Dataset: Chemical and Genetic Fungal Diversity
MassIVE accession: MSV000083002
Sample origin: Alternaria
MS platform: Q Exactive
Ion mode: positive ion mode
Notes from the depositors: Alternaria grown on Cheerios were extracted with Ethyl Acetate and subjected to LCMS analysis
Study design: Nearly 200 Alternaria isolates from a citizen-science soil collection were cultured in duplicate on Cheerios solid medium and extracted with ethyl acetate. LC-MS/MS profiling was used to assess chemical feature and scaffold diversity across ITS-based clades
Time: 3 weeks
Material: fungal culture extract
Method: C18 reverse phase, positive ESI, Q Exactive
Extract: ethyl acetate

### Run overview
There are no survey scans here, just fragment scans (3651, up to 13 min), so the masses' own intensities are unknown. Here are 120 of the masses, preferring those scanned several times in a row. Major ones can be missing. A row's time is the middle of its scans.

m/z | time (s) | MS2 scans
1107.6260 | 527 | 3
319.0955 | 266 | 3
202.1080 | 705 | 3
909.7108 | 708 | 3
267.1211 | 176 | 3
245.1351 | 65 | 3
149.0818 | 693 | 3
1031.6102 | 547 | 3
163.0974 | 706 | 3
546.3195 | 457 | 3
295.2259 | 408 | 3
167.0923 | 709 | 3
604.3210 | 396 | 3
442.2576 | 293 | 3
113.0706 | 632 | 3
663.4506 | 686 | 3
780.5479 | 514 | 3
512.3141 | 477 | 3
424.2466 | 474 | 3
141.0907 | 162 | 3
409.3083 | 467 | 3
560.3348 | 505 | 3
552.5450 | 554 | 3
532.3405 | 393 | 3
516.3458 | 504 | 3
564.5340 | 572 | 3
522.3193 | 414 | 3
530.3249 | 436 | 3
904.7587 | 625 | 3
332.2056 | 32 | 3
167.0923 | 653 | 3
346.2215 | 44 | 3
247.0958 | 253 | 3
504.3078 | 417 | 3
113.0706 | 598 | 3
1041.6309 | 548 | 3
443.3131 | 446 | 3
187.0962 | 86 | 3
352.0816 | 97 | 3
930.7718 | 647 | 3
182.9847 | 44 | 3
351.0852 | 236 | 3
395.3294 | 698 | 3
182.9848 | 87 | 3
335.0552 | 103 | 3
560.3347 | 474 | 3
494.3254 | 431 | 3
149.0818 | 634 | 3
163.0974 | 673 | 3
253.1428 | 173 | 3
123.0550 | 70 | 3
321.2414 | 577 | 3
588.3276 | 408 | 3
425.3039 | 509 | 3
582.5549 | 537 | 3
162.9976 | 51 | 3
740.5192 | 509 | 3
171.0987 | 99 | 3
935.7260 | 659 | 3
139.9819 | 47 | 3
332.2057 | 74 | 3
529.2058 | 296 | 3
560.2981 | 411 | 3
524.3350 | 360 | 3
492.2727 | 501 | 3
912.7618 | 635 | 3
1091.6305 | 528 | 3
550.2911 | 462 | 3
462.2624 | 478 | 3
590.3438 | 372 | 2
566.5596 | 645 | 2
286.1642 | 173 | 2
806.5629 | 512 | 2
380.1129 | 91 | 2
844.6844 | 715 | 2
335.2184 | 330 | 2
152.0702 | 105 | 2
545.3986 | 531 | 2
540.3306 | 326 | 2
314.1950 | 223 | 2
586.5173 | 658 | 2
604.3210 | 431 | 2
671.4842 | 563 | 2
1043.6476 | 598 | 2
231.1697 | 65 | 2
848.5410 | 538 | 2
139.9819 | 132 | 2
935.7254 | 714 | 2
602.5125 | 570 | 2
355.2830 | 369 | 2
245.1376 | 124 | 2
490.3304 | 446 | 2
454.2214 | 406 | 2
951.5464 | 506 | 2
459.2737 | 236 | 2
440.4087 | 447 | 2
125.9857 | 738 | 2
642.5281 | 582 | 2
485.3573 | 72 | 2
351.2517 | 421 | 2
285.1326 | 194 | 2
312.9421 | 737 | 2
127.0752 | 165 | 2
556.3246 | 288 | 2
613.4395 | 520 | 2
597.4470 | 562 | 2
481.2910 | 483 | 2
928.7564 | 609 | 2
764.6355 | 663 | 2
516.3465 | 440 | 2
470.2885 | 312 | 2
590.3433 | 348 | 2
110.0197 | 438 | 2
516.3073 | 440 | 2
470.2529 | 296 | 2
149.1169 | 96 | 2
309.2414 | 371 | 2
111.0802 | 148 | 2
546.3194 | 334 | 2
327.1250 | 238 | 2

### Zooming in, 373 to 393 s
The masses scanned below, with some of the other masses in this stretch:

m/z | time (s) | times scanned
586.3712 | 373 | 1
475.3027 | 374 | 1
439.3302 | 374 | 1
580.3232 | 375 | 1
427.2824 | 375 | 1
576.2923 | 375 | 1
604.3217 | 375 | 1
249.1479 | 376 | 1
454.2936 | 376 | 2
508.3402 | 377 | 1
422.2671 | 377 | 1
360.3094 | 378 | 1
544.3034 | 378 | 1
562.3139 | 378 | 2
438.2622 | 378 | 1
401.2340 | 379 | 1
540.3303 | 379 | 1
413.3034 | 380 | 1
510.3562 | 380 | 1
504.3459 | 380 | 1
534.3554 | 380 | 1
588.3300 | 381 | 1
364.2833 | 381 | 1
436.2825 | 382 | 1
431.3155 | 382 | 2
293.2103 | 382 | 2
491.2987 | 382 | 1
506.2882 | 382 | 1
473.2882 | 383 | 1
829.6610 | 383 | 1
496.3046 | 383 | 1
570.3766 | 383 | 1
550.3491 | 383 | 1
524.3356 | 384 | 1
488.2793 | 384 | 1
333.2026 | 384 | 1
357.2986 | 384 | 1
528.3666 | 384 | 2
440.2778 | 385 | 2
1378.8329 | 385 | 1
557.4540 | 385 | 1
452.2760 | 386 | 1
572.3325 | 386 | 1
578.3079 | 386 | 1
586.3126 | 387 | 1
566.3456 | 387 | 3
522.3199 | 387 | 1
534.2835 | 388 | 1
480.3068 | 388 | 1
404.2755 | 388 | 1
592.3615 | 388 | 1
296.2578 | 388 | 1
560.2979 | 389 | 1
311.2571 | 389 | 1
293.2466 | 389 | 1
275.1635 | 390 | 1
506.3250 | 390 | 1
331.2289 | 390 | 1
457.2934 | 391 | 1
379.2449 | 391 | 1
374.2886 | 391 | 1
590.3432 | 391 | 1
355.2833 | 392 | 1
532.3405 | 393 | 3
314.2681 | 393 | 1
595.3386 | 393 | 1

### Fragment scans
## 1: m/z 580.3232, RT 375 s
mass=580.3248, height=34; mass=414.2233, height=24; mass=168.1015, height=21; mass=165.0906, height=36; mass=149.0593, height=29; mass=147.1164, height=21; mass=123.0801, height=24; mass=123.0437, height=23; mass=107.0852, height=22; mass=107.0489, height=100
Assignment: Ion C32H47NNaO7+, likely [M+Na]+ of C32H47NO7; structure open. This scan alone may not settle the call.
Peak formulas, by exact mass:
107.0489: C7H7O+
107.0852: C8H11+
123.0437: C7H7O2+
123.0801: C8H11O+
149.0593: C9H9O2+
165.0906: C10H13O2+
168.1015: C9H14NO2+
414.2233: C22H33NNaO5+
580.3248: precursor

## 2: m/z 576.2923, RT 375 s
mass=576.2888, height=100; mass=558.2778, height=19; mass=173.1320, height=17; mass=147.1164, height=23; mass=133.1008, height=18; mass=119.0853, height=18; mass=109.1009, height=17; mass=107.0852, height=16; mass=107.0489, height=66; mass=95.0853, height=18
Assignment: Tentative formulas, best first: C27H47NO10P+, score 0.47; C34H42NO7+, score 0.25; C26H46N3O9S+, score 0.14. By mass alone: 173.1320 C13H17+, 119.0853 C9H11+, 109.1009 C8H13+, 107.0852 C8H11+, 107.0489 C7H7O+, 95.0853 C7H11+.

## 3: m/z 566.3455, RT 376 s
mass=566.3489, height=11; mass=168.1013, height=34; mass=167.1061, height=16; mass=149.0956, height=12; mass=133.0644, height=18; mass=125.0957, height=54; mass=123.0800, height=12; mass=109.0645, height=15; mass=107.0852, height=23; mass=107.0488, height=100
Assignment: Best ion formula, uncertain: C34H48NO6+.
Peak formulas, by exact mass:
107.0488: C7H7O+
107.0852: C8H11+
109.0645: C7H9O+
123.0800: C8H11O+
125.0957: C8H13O+
133.0644: C9H9O+
149.0956: C10H13O+
167.1061: C10H15O2+
168.1013: C9H14NO2+
566.3489: precursor

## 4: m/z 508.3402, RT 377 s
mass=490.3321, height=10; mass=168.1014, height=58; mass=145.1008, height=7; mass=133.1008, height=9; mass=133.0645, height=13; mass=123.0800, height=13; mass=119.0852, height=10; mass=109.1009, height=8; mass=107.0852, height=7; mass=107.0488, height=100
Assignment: Best ion formula, uncertain: C32H46NO4+.
Peak formulas, by exact mass:
107.0488: C7H7O+
107.0852: C8H11+
109.1009: C8H13+
119.0852: C9H11+
123.0800: C8H11O+
133.0645: C9H9O+
145.1008: C11H13+
168.1014: C9H14NO2+
490.3321: C32H44NO3+ (H2O lost)

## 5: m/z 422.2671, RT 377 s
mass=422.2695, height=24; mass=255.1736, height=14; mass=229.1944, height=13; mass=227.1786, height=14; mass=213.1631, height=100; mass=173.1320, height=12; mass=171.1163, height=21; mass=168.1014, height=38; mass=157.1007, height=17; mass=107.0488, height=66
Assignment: Composition C27H36NO3+; not identified further. This ion alone may not settle the call.
Peak formulas, by exact mass:
107.0488: C7H7O+
157.1007: C12H13+
168.1014: C9H14NO2+
171.1163: C13H15+
173.1320: C13H17+
213.1631: C16H21+
227.1786: C17H23+
229.1944: C17H25+
255.1736: C18H23O+
422.2695: precursor

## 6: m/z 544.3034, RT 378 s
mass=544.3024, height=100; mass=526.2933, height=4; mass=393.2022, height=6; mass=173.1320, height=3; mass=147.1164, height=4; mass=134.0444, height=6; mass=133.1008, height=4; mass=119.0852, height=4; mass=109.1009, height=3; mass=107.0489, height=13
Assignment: Ion C34H42NO5+, likely [M+H]+ of C34H41NO5; structure open.
Peak formulas, by exact mass:
107.0489: C7H7O+
109.1009: C8H13+
119.0852: C9H11+
134.0444: C4H8NO4+
173.1320: C13H17+
526.2933: C34H40NO4+ (H2O lost)
544.3024: precursor
Structure candidates for C34H41NO5 [M+H]+, most likely first:
Phomapyrrolidone C, CC1=CC2(C)C(=C(C)C3C4CC(C)CC(C)C4C4Oc5ccc(cc5)CC5(O)N=C(O)C6(OC56)C(=O)C2C43)C1C 11%
other 89%

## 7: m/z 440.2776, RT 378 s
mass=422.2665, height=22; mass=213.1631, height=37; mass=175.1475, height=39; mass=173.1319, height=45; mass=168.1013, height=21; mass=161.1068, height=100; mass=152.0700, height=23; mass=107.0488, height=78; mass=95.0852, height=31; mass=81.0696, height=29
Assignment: Composition C27H38NO4+; not identified further.
Peak formulas, by exact mass:
81.0696: C6H9+
95.0852: C7H11+
107.0488: C7H7O+
152.0700: C8H10NO2+
168.1013: C9H14NO2+
173.1319: C13H17+
175.1475: C13H19+
213.1631: C16H21+
422.2665: C27H36NO3+ (H2O lost)

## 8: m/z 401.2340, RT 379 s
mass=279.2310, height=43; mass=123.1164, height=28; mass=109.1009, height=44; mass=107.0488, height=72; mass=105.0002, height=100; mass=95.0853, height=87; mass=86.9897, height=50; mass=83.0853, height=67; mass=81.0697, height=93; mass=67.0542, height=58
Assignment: Ion C21H37O5S+; neutral C21H36O5S, RDBE 4; structure open.
Peak formulas, by exact mass:
67.0542: C5H7+
81.0697: C6H9+
83.0853: C6H11+
86.9897: C3H3OS+
95.0853: C7H11+
105.0002: C3H5O2S+
107.0488: C7H7O+
109.1009: C8H13+
123.1164: C9H15+
279.2310: C18H31O2+

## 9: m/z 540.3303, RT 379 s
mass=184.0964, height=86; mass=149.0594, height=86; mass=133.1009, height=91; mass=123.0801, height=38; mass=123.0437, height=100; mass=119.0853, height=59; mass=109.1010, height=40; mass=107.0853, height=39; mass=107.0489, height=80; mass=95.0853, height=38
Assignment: Elutes with scan 1, and together they fit one molecule, C32H47NO7, as [M+Na]+ there and [M+H-H2O]+ here. That would make the ion C32H46NO6+.
Peak formulas, by exact mass:
95.0853: C7H11+
107.0489: C7H7O+
107.0853: C8H11+
109.1010: C8H13+
119.0853: C9H11+
123.0437: C7H7O2+
123.0801: C8H11O+
149.0594: C9H9O2+
184.0964: C9H14NO3+

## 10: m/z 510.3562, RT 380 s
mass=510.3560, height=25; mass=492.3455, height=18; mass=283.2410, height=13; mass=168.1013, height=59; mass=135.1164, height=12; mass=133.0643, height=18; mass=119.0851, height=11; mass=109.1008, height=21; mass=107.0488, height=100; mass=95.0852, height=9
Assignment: Best ion formula, uncertain: C32H48NO4+.
Peak formulas, by exact mass:
95.0852: C7H11+
107.0488: C7H7O+
109.1008: C8H13+
119.0851: C9H11+
133.0643: C9H9O+
135.1164: C10H15+
168.1013: C9H14NO2+
283.2410: C21H31+
492.3455: C32H46NO3+ (H2O lost)
510.3560: precursor

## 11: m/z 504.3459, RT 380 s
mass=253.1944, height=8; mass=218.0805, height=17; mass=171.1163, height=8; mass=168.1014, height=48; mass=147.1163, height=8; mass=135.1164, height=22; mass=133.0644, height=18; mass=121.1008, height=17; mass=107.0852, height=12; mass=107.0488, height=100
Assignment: Tentative formulas, best first: C33H46NO3+, score 0.86. If C33H46NO3+: peaks explained: 253.1944 C19H25+, 218.0805 C12H12NO3+, 171.1163 C13H15+, 168.1014 C9H14NO2+, 135.1164 C10H15+, 133.0644 C9H9O+, 107.0852 C8H11+, 107.0488 C7H7O+.

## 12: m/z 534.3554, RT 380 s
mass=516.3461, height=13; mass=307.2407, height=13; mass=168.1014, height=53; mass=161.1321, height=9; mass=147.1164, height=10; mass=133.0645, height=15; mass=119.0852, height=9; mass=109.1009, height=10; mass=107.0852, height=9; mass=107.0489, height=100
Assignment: Tentative formulas, best first: C34H48NO4+, score 0.89; C26H52N3O6S+, score 0.09. If C34H48NO4+: fragments: 516.3461 C34H46NO3+, 307.2407 C23H31+, 168.1014 C9H14NO2+, 161.1321 C12H17+, 133.0645 C9H9O+, 119.0852 C9H11+, 109.1009 C8H13+, 107.0852 C8H11+, 107.0489 C7H7O+. Mass differences fit H2O to 516.3461.

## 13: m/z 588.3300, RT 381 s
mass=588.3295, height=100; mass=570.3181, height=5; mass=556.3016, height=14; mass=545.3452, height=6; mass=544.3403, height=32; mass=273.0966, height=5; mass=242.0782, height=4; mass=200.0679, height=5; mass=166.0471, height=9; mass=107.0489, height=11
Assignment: Best ion formula, uncertain: C34H47NNaO6+. This ion alone may not settle the call.
Peak formulas, by exact mass:
107.0489: C7H7O+
166.0471: C6H9NNaO3+
200.0679: C10H11NNaO2+
242.0782: C12H13NNaO3+
273.0966: C13H16NNaO4+•
544.3403: C33H47NNaO4+ (CO2 lost)
556.3016: C33H43NNaO5+ (CH4O lost)
570.3181: C34H45NNaO5+ (H2O lost)
588.3295: precursor

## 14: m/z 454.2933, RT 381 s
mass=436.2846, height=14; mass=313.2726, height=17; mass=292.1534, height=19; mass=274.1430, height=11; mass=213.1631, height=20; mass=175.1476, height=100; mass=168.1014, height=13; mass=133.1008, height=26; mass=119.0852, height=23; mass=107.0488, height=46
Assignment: Best ion formula, uncertain: C28H40NO4+.
Peak formulas, by exact mass:
107.0488: C7H7O+
119.0852: C9H11+
168.1014: C9H14NO2+
175.1476: C13H19+
213.1631: C16H21+
274.1430: C16H20NO3+
292.1534: C16H22NO4+
436.2846: C28H38NO3+ (H2O lost)

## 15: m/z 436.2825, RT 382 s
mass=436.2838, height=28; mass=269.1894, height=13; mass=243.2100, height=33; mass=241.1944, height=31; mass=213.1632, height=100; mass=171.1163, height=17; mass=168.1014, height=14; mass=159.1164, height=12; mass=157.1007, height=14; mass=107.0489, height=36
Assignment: Tentative formulas, best first: C28H38NO3+, score 0.72. If C28H38NO3+: assigned product ions: 269.1894 C19H25O+, 243.2100 C18H27+, 241.1944 C18H25+, 213.1632 C16H21+, 171.1163 C13H15+, 168.1014 C9H14NO2+, 159.1164 C12H15+, 157.1007 C12H13+, 107.0489 C7H7O+.

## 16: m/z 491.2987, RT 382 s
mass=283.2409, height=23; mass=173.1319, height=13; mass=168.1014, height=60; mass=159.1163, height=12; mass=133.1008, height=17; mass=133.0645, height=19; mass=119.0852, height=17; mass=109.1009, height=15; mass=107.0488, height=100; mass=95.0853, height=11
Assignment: Best ion formula, uncertain: C28H43O7+.
Peak formulas, by exact mass:
95.0853: C7H11+
107.0488: C7H7O+
109.1009: C8H13+
119.0852: C9H11+
133.0645: C9H9O+
159.1163: C12H15+
173.1319: C13H17+
283.2409: C21H31+

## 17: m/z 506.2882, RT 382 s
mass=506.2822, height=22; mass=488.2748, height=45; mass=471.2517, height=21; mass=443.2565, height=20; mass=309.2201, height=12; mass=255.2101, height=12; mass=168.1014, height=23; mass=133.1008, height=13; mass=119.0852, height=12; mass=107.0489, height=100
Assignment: Ion C31H40NO5+, likely [M+H]+ of C31H39NO5; structure open.
Peak formulas, by exact mass:
107.0489: C7H7O+
119.0852: C9H11+
168.1014: C9H14NO2+
255.2101: C19H27+
309.2201: C22H29O+
443.2565: C30H35O3+ (CH5NO2 lost)
471.2517: C31H35O4+ (H2O + NH3 lost)
Structure candidates for C31H39NO5 [M+H]+, most likely first:
Pyrrospirone A, CC1=CC2C(O)CC34CC(O)(Cc5ccc(cc5)OC5C(C2C3=O)C1C1(C)CC(C)CC(C)C51)N=C4O 32%
other 68%

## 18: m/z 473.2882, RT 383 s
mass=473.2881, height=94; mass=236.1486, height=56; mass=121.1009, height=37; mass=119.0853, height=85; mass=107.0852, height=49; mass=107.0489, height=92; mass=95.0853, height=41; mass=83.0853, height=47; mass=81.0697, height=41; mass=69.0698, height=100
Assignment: Composition C28H41O6+; not identified further. This scan alone may not settle the call.
Peak formulas, by exact mass:
69.0698: C5H9+
81.0697: C6H9+
83.0853: C6H11+
95.0853: C7H11+
107.0489: C7H7O+
107.0852: C8H11+
119.0853: C9H11+
473.2881: precursor

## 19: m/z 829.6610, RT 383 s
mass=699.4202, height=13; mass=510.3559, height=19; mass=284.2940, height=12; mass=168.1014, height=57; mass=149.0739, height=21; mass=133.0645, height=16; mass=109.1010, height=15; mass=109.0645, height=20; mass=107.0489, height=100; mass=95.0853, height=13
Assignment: By mass alone: 109.1010 C8H13+, 109.0645 C7H9O+, 107.0489 C7H7O+, 95.0853 C7H11+.

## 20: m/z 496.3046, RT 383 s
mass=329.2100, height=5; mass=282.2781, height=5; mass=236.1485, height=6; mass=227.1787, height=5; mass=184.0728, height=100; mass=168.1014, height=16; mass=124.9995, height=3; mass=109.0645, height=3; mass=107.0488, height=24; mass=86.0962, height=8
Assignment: Level 4: C30H42NO5+.
Peak formulas, by exact mass:
86.0962: C5H12N+
107.0488: C7H7O+
168.1014: C9H14NO2+
227.1787: C17H23+
236.1485: C10H22NO5+
282.2781: C18H36NO+
329.2100: C21H29O3+

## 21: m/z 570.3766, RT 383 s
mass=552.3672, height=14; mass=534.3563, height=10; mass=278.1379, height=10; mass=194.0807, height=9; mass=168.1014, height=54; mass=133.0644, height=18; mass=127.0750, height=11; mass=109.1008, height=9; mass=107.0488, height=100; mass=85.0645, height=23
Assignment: Composition C34H52NO6+; not identified further.
Peak formulas, by exact mass:
85.0645: C5H9O+
107.0488: C7H7O+
109.1008: C8H13+
127.0750: C7H11O2+
133.0644: C9H9O+
168.1014: C9H14NO2+
194.0807: C10H12NO3+
278.1379: C15H20NO4+
534.3563: C34H48NO4+ (2 H2O lost)
552.3672: C34H50NO5+ (H2O lost)

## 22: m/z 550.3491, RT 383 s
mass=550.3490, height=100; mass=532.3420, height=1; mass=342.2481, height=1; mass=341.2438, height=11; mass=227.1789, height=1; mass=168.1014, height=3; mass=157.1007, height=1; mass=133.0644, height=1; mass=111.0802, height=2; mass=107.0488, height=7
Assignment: Ion C32H49NNaO5+, likely [M+Na]+ of C32H49NO5; structure open. This ion alone may not settle the call.
Peak formulas, by exact mass:
107.0488: C7H7O+
111.0802: C7H11O+
133.0644: C9H9O+
157.1007: C12H13+
168.1014: C9H14NO2+
227.1789: C17H23+
341.2438: C21H34NaO2+
550.3490: precursor

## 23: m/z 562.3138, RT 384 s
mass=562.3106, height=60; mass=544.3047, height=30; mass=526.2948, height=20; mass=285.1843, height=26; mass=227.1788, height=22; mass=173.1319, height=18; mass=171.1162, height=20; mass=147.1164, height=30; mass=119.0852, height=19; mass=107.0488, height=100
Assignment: Tentative formulas, best first: C34H44NO6+, score 0.88; C26H48N3O8S+, score 0.12. If C34H44NO6+: assigned product ions: 544.3047 C34H42NO5+, 526.2948 C34H40NO4+, 285.1843 C19H25O2+, 227.1788 C17H23+, 173.1319 C13H17+, 171.1162 C13H15+, 119.0852 C9H11+, 107.0488 C7H7O+. Mass differences fit H2O to 544.3047.

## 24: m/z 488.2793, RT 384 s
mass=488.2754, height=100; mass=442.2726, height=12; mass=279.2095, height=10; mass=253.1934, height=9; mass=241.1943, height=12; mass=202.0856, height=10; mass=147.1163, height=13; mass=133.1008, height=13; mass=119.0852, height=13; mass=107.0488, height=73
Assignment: Elutes with scan 17, and together they fit one molecule, C31H39NO5, as [M+H]+ there and [M+H-H2O]+ here. That would make the ion C31H38NO4+.
Peak formulas, by exact mass:
107.0488: C7H7O+
119.0852: C9H11+
202.0856: C12H12NO2+
241.1943: C18H25+
253.1934: C19H25+
279.2095: C21H27+
442.2726: C30H36NO2+ (CH2O2 lost)
488.2754: precursor

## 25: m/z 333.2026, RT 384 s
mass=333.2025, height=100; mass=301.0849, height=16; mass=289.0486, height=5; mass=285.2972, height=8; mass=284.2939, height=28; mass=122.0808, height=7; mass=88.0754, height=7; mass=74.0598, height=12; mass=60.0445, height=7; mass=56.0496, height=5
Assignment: Best ion formula, uncertain: C18H30NaO4+. This scan alone may not settle the call.

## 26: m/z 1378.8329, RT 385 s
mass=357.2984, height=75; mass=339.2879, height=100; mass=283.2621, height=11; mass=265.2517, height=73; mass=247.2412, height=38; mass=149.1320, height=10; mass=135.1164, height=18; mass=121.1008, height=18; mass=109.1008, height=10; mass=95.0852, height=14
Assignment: By mass alone: 149.1320 C11H17+, 135.1164 C10H15+, 109.1008 C8H13+, 95.0852 C7H11+.

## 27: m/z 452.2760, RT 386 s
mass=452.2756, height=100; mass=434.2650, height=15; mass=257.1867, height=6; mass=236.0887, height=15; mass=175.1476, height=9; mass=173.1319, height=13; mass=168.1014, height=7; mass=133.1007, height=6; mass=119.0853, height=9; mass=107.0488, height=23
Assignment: Ion C26H39NNaO4+, likely [M+Na]+ of C26H39NO4; structure open. This scan alone may not settle the call.
Peak formulas, by exact mass:
107.0488: C7H7O+
119.0853: C9H11+
168.1014: C9H14NO2+
173.1319: C13H17+
175.1476: C13H19+
236.0887: C10H15NNaO4+
257.1867: C16H26NaO+
434.2650: C26H37NNaO3+ (H2O lost)
452.2756: precursor

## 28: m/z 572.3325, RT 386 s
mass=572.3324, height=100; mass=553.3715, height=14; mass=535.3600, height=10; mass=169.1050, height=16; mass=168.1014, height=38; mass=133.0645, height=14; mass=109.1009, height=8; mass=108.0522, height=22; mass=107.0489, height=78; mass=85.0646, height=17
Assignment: By mass alone: 109.1009 C8H13+, 107.0489 C7H7O+, 85.0646 C5H9O+.

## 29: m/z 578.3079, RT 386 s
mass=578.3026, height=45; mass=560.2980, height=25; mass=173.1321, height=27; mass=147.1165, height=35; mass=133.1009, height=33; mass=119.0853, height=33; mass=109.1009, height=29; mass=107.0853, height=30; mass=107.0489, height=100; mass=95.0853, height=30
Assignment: Tentative formulas, best first: C27H49NO10P+, score 0.68; C34H44NO7+, score 0.27. If right, neutral C27H48NO10P, [M+H]+. If C27H49NO10P+: peaks explained: 560.2980 C27H47NO9P+, 173.1321 C13H17+, 119.0853 C9H11+, 109.1009 C8H13+, 107.0853 C8H11+, 107.0489 C7H7O+, 95.0853 C7H11+. Mass differences fit H2O to 560.2980.

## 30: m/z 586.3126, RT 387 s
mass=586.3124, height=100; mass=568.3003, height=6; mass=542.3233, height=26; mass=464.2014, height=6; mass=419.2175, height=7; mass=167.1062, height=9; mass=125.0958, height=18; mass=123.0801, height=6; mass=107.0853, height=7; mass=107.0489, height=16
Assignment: Tentative formulas, best first: C29H49NO9P+, score 0.83. If C29H49NO9P+: assigned ions: 568.3003 C29H47NO8P+, 542.3233 C28H49NO7P+, 464.2014 C20H35NO9P+, 419.2175 C20H36O7P+, 167.1062 C10H15O2+, 125.0958 C8H13O+, 123.0801 C8H11O+, 107.0853 C8H11+, 107.0489 C7H7O+. Mass differences fit CO2 to 542.3233.

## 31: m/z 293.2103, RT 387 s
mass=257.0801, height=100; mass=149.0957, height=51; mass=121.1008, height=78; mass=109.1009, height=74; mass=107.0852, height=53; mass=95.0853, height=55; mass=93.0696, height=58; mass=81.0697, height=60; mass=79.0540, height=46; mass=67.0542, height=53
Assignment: Composition C18H29O3+; not identified further.
Peak formulas, by exact mass:
67.0542: C5H7+
79.0540: C6H7+
81.0697: C6H9+
93.0696: C7H9+
95.0853: C7H11+
107.0852: C8H11+
109.1009: C8H13+
149.0957: C10H13O+

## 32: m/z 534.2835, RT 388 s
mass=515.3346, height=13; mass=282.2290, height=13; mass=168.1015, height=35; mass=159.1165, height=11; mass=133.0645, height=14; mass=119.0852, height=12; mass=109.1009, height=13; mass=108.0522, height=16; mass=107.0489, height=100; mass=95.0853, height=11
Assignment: Ion C32H40NO6+, likely [M+H]+ of C32H39NO6; structure open. This scan alone may not settle the call.
Peak formulas, by exact mass:
95.0853: C7H11+
107.0489: C7H7O+
109.1009: C8H13+
119.0852: C9H11+
133.0645: C9H9O+
159.1165: C12H15+
168.1015: C9H14NO2+

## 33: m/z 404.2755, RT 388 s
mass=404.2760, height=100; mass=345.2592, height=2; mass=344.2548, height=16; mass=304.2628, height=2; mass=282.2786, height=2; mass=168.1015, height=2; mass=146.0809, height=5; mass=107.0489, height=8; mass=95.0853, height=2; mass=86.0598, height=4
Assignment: Tentative formulas, best first: C22H39NNaO4+, score 0.10. Mass differences fit C2H4O2 to 344.2548. By mass alone: 146.0809 C6H12NO3+, 107.0489 C7H7O+, 95.0853 C7H11+, 86.0598 C4H8NO+.

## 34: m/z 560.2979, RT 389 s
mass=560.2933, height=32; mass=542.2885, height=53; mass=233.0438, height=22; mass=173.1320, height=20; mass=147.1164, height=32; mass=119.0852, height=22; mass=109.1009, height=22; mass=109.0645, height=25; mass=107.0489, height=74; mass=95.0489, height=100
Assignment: Best ion formula, uncertain: C34H42NO6+. This scan alone may not settle the call.
Peak formulas, by exact mass:
95.0489: C6H7O+
107.0489: C7H7O+
109.0645: C7H9O+
109.1009: C8H13+
119.0852: C9H11+
173.1320: C13H17+
233.0438: C12H9O5+
542.2885: C34H40NO5+ (H2O lost)
560.2933: precursor

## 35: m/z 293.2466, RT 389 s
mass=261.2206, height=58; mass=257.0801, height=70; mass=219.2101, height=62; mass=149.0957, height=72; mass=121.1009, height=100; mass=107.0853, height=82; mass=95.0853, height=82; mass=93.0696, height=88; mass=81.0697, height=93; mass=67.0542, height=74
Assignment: Composition C19H33O2+; not identified further.
Peak formulas, by exact mass:
67.0542: C5H7+
81.0697: C6H9+
93.0696: C7H9+
95.0853: C7H11+
107.0853: C8H11+
149.0957: C10H13O+
219.2101: C16H27+ (C3H6O2 lost)
261.2206: C18H29O+ (CH4O lost)

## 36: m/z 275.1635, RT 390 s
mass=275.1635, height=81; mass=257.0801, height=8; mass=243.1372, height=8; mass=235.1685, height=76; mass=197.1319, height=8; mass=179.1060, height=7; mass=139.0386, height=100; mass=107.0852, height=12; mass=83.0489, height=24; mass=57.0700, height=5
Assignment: Composition C17H23O3+; not identified further.
Peak formulas, by exact mass:
57.0700: C4H9+
83.0489: C5H7O+
107.0852: C8H11+
139.0386: C7H7O3+
179.1060: C11H15O2+ (C6H8O lost)
197.1319: C15H17+ (C2H6O3 lost)
243.1372: C16H19O2+ (CH4O lost)
275.1635: precursor

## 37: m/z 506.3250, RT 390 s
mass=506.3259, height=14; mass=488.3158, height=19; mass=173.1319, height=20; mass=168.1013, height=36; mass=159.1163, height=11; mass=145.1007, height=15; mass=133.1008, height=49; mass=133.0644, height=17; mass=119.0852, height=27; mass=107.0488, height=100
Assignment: Formula only (level 4): ion C32H44NO4+; adduct uncertain.
Peak formulas, by exact mass:
107.0488: C7H7O+
119.0852: C9H11+
133.0644: C9H9O+
145.1007: C11H13+
159.1163: C12H15+
168.1013: C9H14NO2+
173.1319: C13H17+
488.3158: C32H42NO3+ (H2O lost)
506.3259: precursor

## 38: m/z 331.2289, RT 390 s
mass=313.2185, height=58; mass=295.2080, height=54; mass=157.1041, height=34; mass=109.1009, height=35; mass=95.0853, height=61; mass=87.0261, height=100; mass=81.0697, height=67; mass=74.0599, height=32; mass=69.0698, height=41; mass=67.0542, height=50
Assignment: Mass differences fit H2O to 313.2185, 2 H2O to 295.2080. By mass alone: 109.1009 C8H13+, 95.0853 C7H11+, 81.0697 C6H9+, 74.0599 C3H8NO+, 69.0698 C5H9+, 67.0542 C5H7+.

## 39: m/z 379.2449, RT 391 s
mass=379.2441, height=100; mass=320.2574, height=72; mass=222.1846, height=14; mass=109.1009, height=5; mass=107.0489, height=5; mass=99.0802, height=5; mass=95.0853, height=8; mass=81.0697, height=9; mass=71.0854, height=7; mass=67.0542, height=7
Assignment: Ion C20H36NaO5+, likely [M+Na]+ of C20H36O5; structure open.

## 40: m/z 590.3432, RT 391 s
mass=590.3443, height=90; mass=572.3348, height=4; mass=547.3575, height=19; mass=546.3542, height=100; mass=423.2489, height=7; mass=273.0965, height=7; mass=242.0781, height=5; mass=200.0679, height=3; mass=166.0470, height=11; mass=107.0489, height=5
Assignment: Tentative formulas, best first: C29H53NO9P+, score 0.75. If right, neutral C29H52NO9P, [M+H]+. If C29H53NO9P+: fragments: 572.3348 C29H51NO8P+, 546.3542 C28H53NO7P+, 423.2489 C20H40O7P+, 242.0781 C7H17NO6P+, 107.0489 C7H7O+. Mass differences fit CO2 to 546.3542.

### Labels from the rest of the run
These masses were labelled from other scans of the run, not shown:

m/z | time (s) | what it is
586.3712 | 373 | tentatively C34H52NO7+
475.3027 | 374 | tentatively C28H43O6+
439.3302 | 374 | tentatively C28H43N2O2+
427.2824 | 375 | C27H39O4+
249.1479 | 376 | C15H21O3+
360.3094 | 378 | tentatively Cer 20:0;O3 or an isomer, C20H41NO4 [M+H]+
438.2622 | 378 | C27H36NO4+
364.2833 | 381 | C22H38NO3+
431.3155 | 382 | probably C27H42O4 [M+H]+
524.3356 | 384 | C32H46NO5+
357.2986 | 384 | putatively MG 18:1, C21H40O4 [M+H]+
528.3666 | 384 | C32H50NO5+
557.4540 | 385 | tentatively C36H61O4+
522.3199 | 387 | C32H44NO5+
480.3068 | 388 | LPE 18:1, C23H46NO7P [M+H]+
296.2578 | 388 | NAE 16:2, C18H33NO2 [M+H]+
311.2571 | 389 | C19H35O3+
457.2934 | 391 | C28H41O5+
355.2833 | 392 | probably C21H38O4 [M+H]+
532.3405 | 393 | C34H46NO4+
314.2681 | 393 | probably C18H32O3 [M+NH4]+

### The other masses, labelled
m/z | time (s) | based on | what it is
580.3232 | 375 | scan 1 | probably C32H47NO7 [M+Na]+
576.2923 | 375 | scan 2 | unknown
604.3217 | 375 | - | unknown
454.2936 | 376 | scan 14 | tentatively C28H40NO4+
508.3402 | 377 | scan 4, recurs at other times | tentatively C32H46NO4+ (perhaps background, or a peak's tail)
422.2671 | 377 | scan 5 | probably C27H36NO3+
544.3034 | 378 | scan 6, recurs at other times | probably C34H41NO5 [M+H]+ (perhaps background, or a peak's tail)
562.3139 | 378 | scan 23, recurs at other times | unknown (perhaps background, or a peak's tail)
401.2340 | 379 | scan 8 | C21H37O5S+
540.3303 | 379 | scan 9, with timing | probably [M+H-H2O]+ of the molecule that gives 580.3232 (C32H47NO7)
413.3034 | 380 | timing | probably [M+H-H2O]+ of the molecule that gives 431.3155 (C27H42O4)
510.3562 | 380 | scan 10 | tentatively C32H48NO4+
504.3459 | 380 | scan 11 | unknown
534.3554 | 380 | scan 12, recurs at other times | unknown (perhaps background, or a peak's tail)
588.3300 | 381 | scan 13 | tentatively C34H47NNaO6+
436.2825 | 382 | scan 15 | unknown
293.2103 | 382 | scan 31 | C18H29O3+
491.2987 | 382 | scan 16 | tentatively C28H43O7+
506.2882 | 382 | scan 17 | probably C31H39NO5 [M+H]+
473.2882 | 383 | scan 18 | probably C28H41O6+
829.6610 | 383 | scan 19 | unknown
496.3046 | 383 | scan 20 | C30H42NO5+
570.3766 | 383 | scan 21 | C34H52NO6+
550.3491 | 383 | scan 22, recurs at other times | probably C32H49NO5 [M+Na]+ (perhaps background, or a peak's tail)
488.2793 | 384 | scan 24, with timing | probably [M+H-H2O]+ of the molecule that gives 506.2882 (C31H39NO5)
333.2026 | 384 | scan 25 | tentatively C18H30NaO4+
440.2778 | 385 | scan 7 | C27H38NO4+
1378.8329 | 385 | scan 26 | unknown
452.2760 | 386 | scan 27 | probably C26H39NO4 [M+Na]+
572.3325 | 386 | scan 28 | unknown
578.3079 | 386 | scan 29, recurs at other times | unknown (perhaps background, or a peak's tail)
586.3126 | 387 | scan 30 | unknown
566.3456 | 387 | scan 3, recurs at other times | tentatively C34H48NO6+ (perhaps background, or a peak's tail)
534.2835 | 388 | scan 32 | probably C32H39NO6 [M+H]+
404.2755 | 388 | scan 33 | unknown
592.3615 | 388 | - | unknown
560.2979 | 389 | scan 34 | tentatively C34H42NO6+
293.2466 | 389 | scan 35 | C19H33O2+
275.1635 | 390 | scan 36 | C17H23O3+
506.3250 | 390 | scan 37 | C32H44NO4+
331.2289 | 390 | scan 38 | unknown
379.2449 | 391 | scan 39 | probably C20H36O5 [M+Na]+
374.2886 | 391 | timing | probably [M+NH4]+ of the molecule that gives 379.2449 (C20H36O5)
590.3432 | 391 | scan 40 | unknown
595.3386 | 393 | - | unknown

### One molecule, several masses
- At 375 s, 2 masses probably come from one molecule, C32H47NO7: 580.3232 [M+Na]+ and 540.3303 [M+H-H2O]+.
- At 382 s, 2 masses probably come from one molecule, C27H42O4: 431.3155 [M+H]+ and 413.3034 [M+H-H2O]+.
- At 382 s, 2 masses probably come from one molecule, C31H39NO5: 506.2882 [M+H]+ and 488.2793 [M+H-H2O]+.
- At 391 s, 2 masses probably come from one molecule, C20H36O5: 379.2449 [M+Na]+ and 374.2886 [M+NH4]+.